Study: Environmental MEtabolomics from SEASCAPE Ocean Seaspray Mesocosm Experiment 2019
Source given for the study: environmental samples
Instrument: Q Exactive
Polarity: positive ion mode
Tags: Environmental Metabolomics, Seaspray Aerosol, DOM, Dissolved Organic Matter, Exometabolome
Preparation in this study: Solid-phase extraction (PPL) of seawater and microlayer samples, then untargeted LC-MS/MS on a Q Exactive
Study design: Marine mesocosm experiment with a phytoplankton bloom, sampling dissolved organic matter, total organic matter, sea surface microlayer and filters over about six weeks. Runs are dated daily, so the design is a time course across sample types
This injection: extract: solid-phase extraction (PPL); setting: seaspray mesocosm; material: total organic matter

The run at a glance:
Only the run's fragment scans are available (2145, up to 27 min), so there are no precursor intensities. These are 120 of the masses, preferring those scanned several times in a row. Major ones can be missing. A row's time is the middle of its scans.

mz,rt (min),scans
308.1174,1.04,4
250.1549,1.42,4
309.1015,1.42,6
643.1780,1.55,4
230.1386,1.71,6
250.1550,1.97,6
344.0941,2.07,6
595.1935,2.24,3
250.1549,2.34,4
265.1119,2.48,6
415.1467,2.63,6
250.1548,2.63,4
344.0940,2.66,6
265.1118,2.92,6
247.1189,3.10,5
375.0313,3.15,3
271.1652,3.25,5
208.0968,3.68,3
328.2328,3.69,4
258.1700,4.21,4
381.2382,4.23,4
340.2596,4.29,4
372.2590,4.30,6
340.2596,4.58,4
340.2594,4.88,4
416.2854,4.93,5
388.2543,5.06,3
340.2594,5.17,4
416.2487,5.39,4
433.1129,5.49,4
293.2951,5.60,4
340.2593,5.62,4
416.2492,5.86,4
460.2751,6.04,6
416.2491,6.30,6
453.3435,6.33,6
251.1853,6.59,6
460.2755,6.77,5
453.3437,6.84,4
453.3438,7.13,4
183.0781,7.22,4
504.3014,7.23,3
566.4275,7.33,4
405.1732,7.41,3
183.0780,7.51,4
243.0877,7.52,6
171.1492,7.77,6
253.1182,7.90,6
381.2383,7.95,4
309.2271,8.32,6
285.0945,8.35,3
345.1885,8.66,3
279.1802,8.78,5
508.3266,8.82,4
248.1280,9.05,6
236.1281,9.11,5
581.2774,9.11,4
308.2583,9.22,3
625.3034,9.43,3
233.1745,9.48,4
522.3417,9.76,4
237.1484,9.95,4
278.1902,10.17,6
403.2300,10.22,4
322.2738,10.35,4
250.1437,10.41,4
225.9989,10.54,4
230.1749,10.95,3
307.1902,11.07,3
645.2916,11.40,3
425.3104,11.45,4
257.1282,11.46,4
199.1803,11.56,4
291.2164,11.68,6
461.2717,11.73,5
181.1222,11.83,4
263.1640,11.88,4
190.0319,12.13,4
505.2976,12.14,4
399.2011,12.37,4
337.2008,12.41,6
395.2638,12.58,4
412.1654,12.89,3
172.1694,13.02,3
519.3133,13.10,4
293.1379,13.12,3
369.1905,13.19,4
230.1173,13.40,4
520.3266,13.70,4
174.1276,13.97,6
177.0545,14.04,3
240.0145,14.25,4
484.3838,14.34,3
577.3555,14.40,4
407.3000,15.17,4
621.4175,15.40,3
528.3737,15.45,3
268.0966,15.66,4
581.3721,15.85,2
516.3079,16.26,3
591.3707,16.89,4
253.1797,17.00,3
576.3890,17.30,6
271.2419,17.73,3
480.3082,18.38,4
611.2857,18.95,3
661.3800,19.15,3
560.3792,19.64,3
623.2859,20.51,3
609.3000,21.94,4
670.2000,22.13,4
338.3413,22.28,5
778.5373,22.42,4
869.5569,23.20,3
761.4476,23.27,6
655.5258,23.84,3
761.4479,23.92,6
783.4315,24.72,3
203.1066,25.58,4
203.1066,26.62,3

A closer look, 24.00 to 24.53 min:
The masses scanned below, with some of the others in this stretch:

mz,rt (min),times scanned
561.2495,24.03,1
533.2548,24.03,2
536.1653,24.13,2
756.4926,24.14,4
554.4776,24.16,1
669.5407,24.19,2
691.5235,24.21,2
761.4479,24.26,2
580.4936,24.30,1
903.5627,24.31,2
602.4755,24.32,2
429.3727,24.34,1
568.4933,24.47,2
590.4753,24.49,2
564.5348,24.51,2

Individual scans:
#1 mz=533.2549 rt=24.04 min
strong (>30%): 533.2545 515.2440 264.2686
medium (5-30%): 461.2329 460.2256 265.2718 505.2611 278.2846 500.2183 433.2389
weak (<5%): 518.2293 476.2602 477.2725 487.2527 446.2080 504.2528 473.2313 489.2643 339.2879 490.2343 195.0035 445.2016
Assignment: Best ion formula, uncertain: C33H33N4O3+.
Fragment ions: 433.2389 = C29H29N4+; 461.2329 = C30H29N4O+ (loss of C3H4O2); 515.2440 = C33H31N4O2+ (loss of H2O); 533.2545 = C33H33N4O3+ (precursor)
Candidates for C33H32N4O3 [M+H]+, with the chance of each: C=CC1=C(C)C2=NC1=CC1=NC(=CC3=C(C)C4=C(O)C5(O)C(=O)CCC6C(=C5C4=N3)NC(=C2)C6C)C(CC)=C1C, p=13%; other, p=87%

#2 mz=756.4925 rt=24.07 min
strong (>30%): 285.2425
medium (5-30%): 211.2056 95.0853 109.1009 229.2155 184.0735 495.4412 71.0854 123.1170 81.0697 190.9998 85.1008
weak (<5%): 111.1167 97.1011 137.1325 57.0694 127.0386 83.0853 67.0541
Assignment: Likely the lipid SQDG 28:0 (C37H70O12S, [M+NH4]+).
Fragment ions: 71.0854 = C5H11+; 81.0697 = C6H9+; 85.1008 = C6H13+; 95.0853 = C7H11+; 97.1011 = C7H13+; 109.1009 = C8H13+; 111.1167 = C8H15+; 123.1170 = C9H15+; 190.9998 = C6H7O5S+; 211.2056 = C14H27O+; 229.2155 = C14H29O2+; 285.2425 = C17H33O3+; 495.4412 = C31H59O4+

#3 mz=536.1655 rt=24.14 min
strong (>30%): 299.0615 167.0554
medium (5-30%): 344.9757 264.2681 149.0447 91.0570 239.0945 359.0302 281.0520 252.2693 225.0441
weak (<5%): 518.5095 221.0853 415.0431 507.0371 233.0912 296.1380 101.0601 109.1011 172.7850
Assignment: Reads as siloxane background ion.

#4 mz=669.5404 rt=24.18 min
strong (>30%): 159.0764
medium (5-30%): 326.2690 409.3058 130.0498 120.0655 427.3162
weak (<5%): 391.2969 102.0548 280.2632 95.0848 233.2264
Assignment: C38H73N2O7+; most likely C38H72N2O7 as [M+H]+. No structure assigned. Class: Carboxylic acids and derivatives.
Fragment ions: 120.0655 = C4H10NO3+; 130.0498 = C5H8NO3+; 159.0764 = C6H11N2O3+; 326.2690 = C19H36NO3+; 409.3058 = C23H41N2O4+; 427.3162 = C23H43N2O5+
Candidates for C38H72N2O7 [M+H]+, with the chance of each: CC(C)CCCCCCCCCCCC(=O)OC(CCCCCCCCCCCC(C)C)CC(=O)NCC(=O)NC(C(=O)O)C(C)O, p=16%; other, p=84%

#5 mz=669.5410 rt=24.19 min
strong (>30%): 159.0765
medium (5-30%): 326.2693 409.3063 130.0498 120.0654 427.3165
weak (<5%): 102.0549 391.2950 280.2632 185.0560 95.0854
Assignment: C38H73N2O7+; most likely C38H72N2O7 as [M+H]+. No structure assigned.
Fragment ions: 120.0654 = C4H10NO3+; 130.0498 = C5H8NO3+; 159.0765 = C6H11N2O3+; 326.2693 = C19H36NO3+; 409.3063 = C23H41N2O4+; 427.3165 = C23H43N2O5+

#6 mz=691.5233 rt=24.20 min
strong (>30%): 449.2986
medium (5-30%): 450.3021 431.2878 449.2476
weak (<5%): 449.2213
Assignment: Appears at about the same time as scan 4, and together they fit one molecule, C38H72N2O7, as [M+H]+ there and [M+Na]+ here. So this ion is probably C38H72N2NaO7+.
Fragment ions: 431.2878 = C23H40N2NaO4+; 449.2986 = C23H42N2NaO5+
Candidates for C38H72N2O7 [M+Na]+, with the chance of each: CC(C)CCCCCCCCCCCC(=O)OC(CCCCCCCCCCCC(C)C)CC(=O)NCCC(=O)NC(CO)C(=O)O, p=10%; COC(=O)C(CO)NC(=O)CNC(=O)CC(CCCCCCCCCCCC(C)C)OC(=O)CCCCCCCCCCCC(C)C (in silico), p=10%; CC(C)CCCCCCCCCCCC(=O)OC(CCCCCCCCCCCC(C)C)CC(=O)NCC(=O)NC(C(=O)O)C(C)O, p=4%; CC(C)CCCCCCCCCCCCC(CC(=O)NCC(=O)NC(CO)C(=O)O)OC(=O)CCCCCCCCCCCC(C)C (in silico), p=3%; other, p=73%

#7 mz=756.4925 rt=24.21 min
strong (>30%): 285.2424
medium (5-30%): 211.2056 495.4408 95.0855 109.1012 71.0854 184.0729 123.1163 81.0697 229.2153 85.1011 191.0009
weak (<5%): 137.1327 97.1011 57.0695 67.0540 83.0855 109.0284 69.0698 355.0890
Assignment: Fragments are those of a sulfoquinovosyldiacylglycerol. Mass fits SQDG 14:0_14:0, C37H70O12S, as [M+NH4]+. The spectrum gives chain length, not branching or attachment site.
Fragment ions: 71.0854 = C5H11+; 81.0697 = C6H9+; 85.1011 = C6H13+; 95.0855 = C7H11+; 109.1012 = C8H13+; 123.1163 = C9H15+; 191.0009 = C6H7O5S+; 211.2056 = C14H27O+; 229.2153 = C14H29O2+; 285.2424 = C17H33O3+; 495.4408 = C31H59O4+

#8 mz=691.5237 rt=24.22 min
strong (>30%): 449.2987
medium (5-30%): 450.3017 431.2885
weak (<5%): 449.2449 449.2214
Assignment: Appears at about the same time as scan 4, and together they fit one molecule, C38H72N2O7, as [M+H]+ there and [M+Na]+ here. So this ion is probably C38H72N2NaO7+.
Fragment ions: 431.2885 = C23H40N2NaO4+; 449.2987 = C23H42N2NaO5+
Candidates for C38H72N2O7 [M+Na]+, with the chance of each: CC(C)CCCCCCCCCCCC(=O)OC(CCCCCCCCCCCC(C)C)CC(=O)NCCC(=O)NC(CO)C(=O)O, p=10%; COC(=O)C(CO)NC(=O)CNC(=O)CC(CCCCCCCCCCCC(C)C)OC(=O)CCCCCCCCCCCC(C)C (in silico), p=10%; CC(C)CCCCCCCCCCCC(=O)OC(CCCCCCCCCCCC(C)C)CC(=O)NCC(=O)NC(C(=O)O)C(C)O, p=4%; CC(C)CCCCCCCCCCCCC(CC(=O)NCC(=O)NC(CO)C(=O)O)OC(=O)CCCCCCCCCCCC(C)C (in silico), p=3%; other, p=73%

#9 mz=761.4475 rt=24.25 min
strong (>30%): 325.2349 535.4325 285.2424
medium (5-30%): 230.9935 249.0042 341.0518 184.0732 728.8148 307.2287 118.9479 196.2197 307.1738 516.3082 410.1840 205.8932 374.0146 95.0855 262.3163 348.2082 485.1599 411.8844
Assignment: Tentatively the lipid SQDG 28:0 (C37H70O12S, [M+Na]+).
Fragment ions: 95.0855 = C7H11+; 230.9935 = C6H8NaO6S+; 249.0042 = C6H10NaO7S+; 285.2424 = C17H33O3+; 325.2349 = C17H34NaO4+; 341.0518 = C9H18NaO10S+; 535.4325 = C31H60NaO5+

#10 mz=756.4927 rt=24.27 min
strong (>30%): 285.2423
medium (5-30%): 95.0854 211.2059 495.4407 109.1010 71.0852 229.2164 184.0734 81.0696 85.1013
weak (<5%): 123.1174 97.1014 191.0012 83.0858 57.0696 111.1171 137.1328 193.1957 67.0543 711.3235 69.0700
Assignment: SQDG 14:0_14:0, C37H70O12S, [M+NH4]+; sulfoquinovosyldiacylglycerol by its class-specific fragments.
Fragment ions: 71.0852 = C5H11+; 81.0696 = C6H9+; 85.1013 = C6H13+; 95.0854 = C7H11+; 97.1014 = C7H13+; 109.1010 = C8H13+; 123.1174 = C9H15+; 191.0012 = C6H7O5S+; 211.2059 = C14H27O+; 229.2164 = C14H29O2+; 285.2423 = C17H33O3+; 495.4407 = C31H59O4+

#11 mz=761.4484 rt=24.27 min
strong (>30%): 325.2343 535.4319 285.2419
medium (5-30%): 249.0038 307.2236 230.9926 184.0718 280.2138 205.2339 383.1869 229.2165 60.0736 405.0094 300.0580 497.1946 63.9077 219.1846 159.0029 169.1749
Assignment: Tentatively the lipid SQDG 28:0 (C37H70O12S, [M+Na]+).
Fragment ions: 229.2165 = C14H29O2+; 249.0038 = C6H10NaO7S+; 285.2419 = C17H33O3+; 307.2236 = C17H32NaO3+; 325.2343 = C17H34NaO4+; 383.1869 = C18H32NaO5S+

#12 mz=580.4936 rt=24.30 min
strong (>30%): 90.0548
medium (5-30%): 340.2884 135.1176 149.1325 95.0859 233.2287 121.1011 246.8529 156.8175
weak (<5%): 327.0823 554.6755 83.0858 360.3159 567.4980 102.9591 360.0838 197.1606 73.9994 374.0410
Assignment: Tentatively 2-[9-[(Z)-hexadec-9-enoyl]oxyheptadecanoylamino]acetic acid, CCCCCCC=CCCCCCCCC(=O)OC(CCCCCCCC)CCCCCCCC(=O)NCC(=O)O or a related isomer (C35H65NO5, [M+H]+). This scan alone may not settle the call.
Fragment ions: 83.0858 = C6H11+; 90.0548 = C3H8NO2+; 95.0859 = C7H11+; 121.1011 = C9H13+; 135.1176 = C10H15+; 149.1325 = C11H17+
Candidates for C35H65NO5 [M+H]+, with the chance of each: 2-[9-[(Z)-hexadec-9-enoyl]oxyheptadecanoylamino]acetic acid, CCCCCCC=CCCCCCCCC(=O)OC(CCCCCCCC)CCCCCCCC(=O)NCC(=O)O, p=34%; 2-[8-[(Z)-heptadec-9-enoyl]oxyhexadecanoylamino]acetic acid, CCCCCCCC=CCCCCCCCC(=O)OC(CCCCCCCC)CCCCCCC(=O)NCC(=O)O, p=8%; other, p=58%

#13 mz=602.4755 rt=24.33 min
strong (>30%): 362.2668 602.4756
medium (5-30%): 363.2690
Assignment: Appears at about the same time as scan 12, and the two masses fit one molecule, C35H65NO5, as [M+H]+ there and [M+Na]+ here. That would make the ion C35H65NNaO5+.
Fragment ions: 362.2668 = C20H37NNaO3+; 602.4756 = C35H65NNaO5+ (precursor)
Candidates for C35H65NO5 [M+Na]+, with the chance of each: COC(=O)CNC(=O)CC(CCCCCCCCCCCC(C)C)OC(=O)CCC=CCCCCCCCC(C)C, p=42%; other, p=58%

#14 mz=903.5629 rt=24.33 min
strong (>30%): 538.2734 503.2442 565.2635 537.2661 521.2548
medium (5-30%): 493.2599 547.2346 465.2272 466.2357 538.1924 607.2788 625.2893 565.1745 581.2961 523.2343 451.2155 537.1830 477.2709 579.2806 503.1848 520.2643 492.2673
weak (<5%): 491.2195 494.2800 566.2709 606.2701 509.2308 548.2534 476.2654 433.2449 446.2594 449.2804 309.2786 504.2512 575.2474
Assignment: Best ion formula, uncertain: C55H75N4O7+.
Fragment ions: 451.2155 = C33H27N2+; 477.2709 = C24H37N4O6+; 492.2673 = C37H34N+; 493.2599 = C31H33N4O2+; 494.2800 = C32H36N3O2+; 503.1848 = C33H27O5+; 503.2442 = C32H31N4O2+; 521.2548 = C32H33N4O3+; 523.2343 = C31H31N4O4+; 537.2661 = C38H35NO2+•; 538.2734 = C38H36NO2+; 547.2346 = C33H31N4O4+; 565.2635 = C30H37N4O7+; 579.2806 = C31H39N4O7+; 581.2961 = C31H41N4O7+; 607.2788 = C37H39N2O6+; 625.2893 = C37H41N2O7+
Candidates for C55H74N4O7 [M+H]+, with the chance of each: C=Cc1c(C)c2cc3nc(c4c5nc(cc6[nH]c(cc1[nH]2)c(C)c6CC)C(C)=C5C(=O)OC4(O)C(=O)OC)C(CCC(=O)OCC=C(C)CCCC(C)CCCC(C)CCCC(C)C)C3C, p=11%; other, p=89%

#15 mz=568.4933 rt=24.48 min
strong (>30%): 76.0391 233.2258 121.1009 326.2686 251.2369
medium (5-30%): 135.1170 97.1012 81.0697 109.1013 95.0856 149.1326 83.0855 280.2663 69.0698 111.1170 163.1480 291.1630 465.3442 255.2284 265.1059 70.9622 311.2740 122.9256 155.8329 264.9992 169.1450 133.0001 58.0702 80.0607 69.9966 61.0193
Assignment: C34H66NO5+; most likely C34H65NO5 as [M+H]+. No structure assigned.
Fragment ions: 69.0698 = C5H9+; 76.0391 = C2H6NO2+; 81.0697 = C6H9+; 83.0855 = C6H11+; 95.0856 = C7H11+; 97.1012 = C7H13+; 109.1013 = C8H13+; 111.1170 = C8H15+; 121.1009 = C9H13+; 135.1170 = C10H15+; 149.1326 = C11H17+; 163.1480 = C12H19+; 233.2258 = C17H29+; 251.2369 = C17H31O+; 311.2740 = C23H35+; 326.2686 = C19H36NO3+
Candidates for C34H65NO5 [M+H]+, with the chance of each: CC(C)CCCCCCCCCCCC(=O)OC(CCCCCCCCCCCC(C)C)CC(=O)NCC(=O)O, p=48%; other, p=52%

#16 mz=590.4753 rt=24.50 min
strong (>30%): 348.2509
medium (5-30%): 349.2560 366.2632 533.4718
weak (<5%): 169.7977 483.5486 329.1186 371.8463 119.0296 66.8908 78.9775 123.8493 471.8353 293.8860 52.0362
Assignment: Comes out with scan 15, and the two masses fit one molecule, C34H65NO5, as [M+H]+ there and [M+Na]+ here. So this ion is probably C34H65NNaO5+.
Fragment ions: 348.2509 = C19H35NNaO3+; 366.2632 = C21H36NO4+

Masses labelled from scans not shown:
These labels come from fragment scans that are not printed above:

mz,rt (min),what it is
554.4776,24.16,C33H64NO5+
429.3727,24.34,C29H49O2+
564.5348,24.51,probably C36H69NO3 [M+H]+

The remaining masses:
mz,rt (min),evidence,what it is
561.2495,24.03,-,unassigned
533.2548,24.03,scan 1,tentatively C33H33N4O3+
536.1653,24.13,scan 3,probably a siloxane background ion
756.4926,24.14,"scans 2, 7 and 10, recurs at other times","likely SQDG 28:0, C37H70O12S [M+NH4]+ (perhaps background, or a peak's tail)"
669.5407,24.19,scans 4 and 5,probably C38H72N2O7 [M+H]+
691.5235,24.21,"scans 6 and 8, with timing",probably [M+Na]+ of the molecule that gives 669.5407 (C38H72N2O7)
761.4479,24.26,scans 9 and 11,"tentatively SQDG 28:0, C37H70O12S [M+Na]+"
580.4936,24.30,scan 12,"tentatively 2-[9-[(Z)-hexadec-9-enoyl]oxyheptadecanoylamino]acetic acid or an isomer, C35H65NO5 [M+H]+"
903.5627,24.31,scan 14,tentatively C55H75N4O7+
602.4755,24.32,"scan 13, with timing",probably [M+Na]+ of the molecule that gives 580.4936 (C35H65NO5)
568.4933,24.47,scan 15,probably C34H65NO5 [M+H]+
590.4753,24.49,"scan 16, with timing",probably [M+Na]+ of the molecule that gives 568.4933 (C34H65NO5)

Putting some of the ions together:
- At 24.19 min, 2 masses probably come from one molecule, C38H72N2O7: 669.5407 [M+H]+ and 691.5235 [M+Na]+.
- At 24.30 min, 2 masses probably come from one molecule, tentatively 2-[9-[(Z)-hexadec-9-enoyl]oxyheptadecanoylamino]acetic acid or an isomer (C35H65NO5): 580.4936 [M+H]+ and 602.4755 [M+Na]+.
- At 24.47 min, 2 masses probably come from one molecule, C34H65NO5: 568.4933 [M+H]+ and 590.4753 [M+Na]+.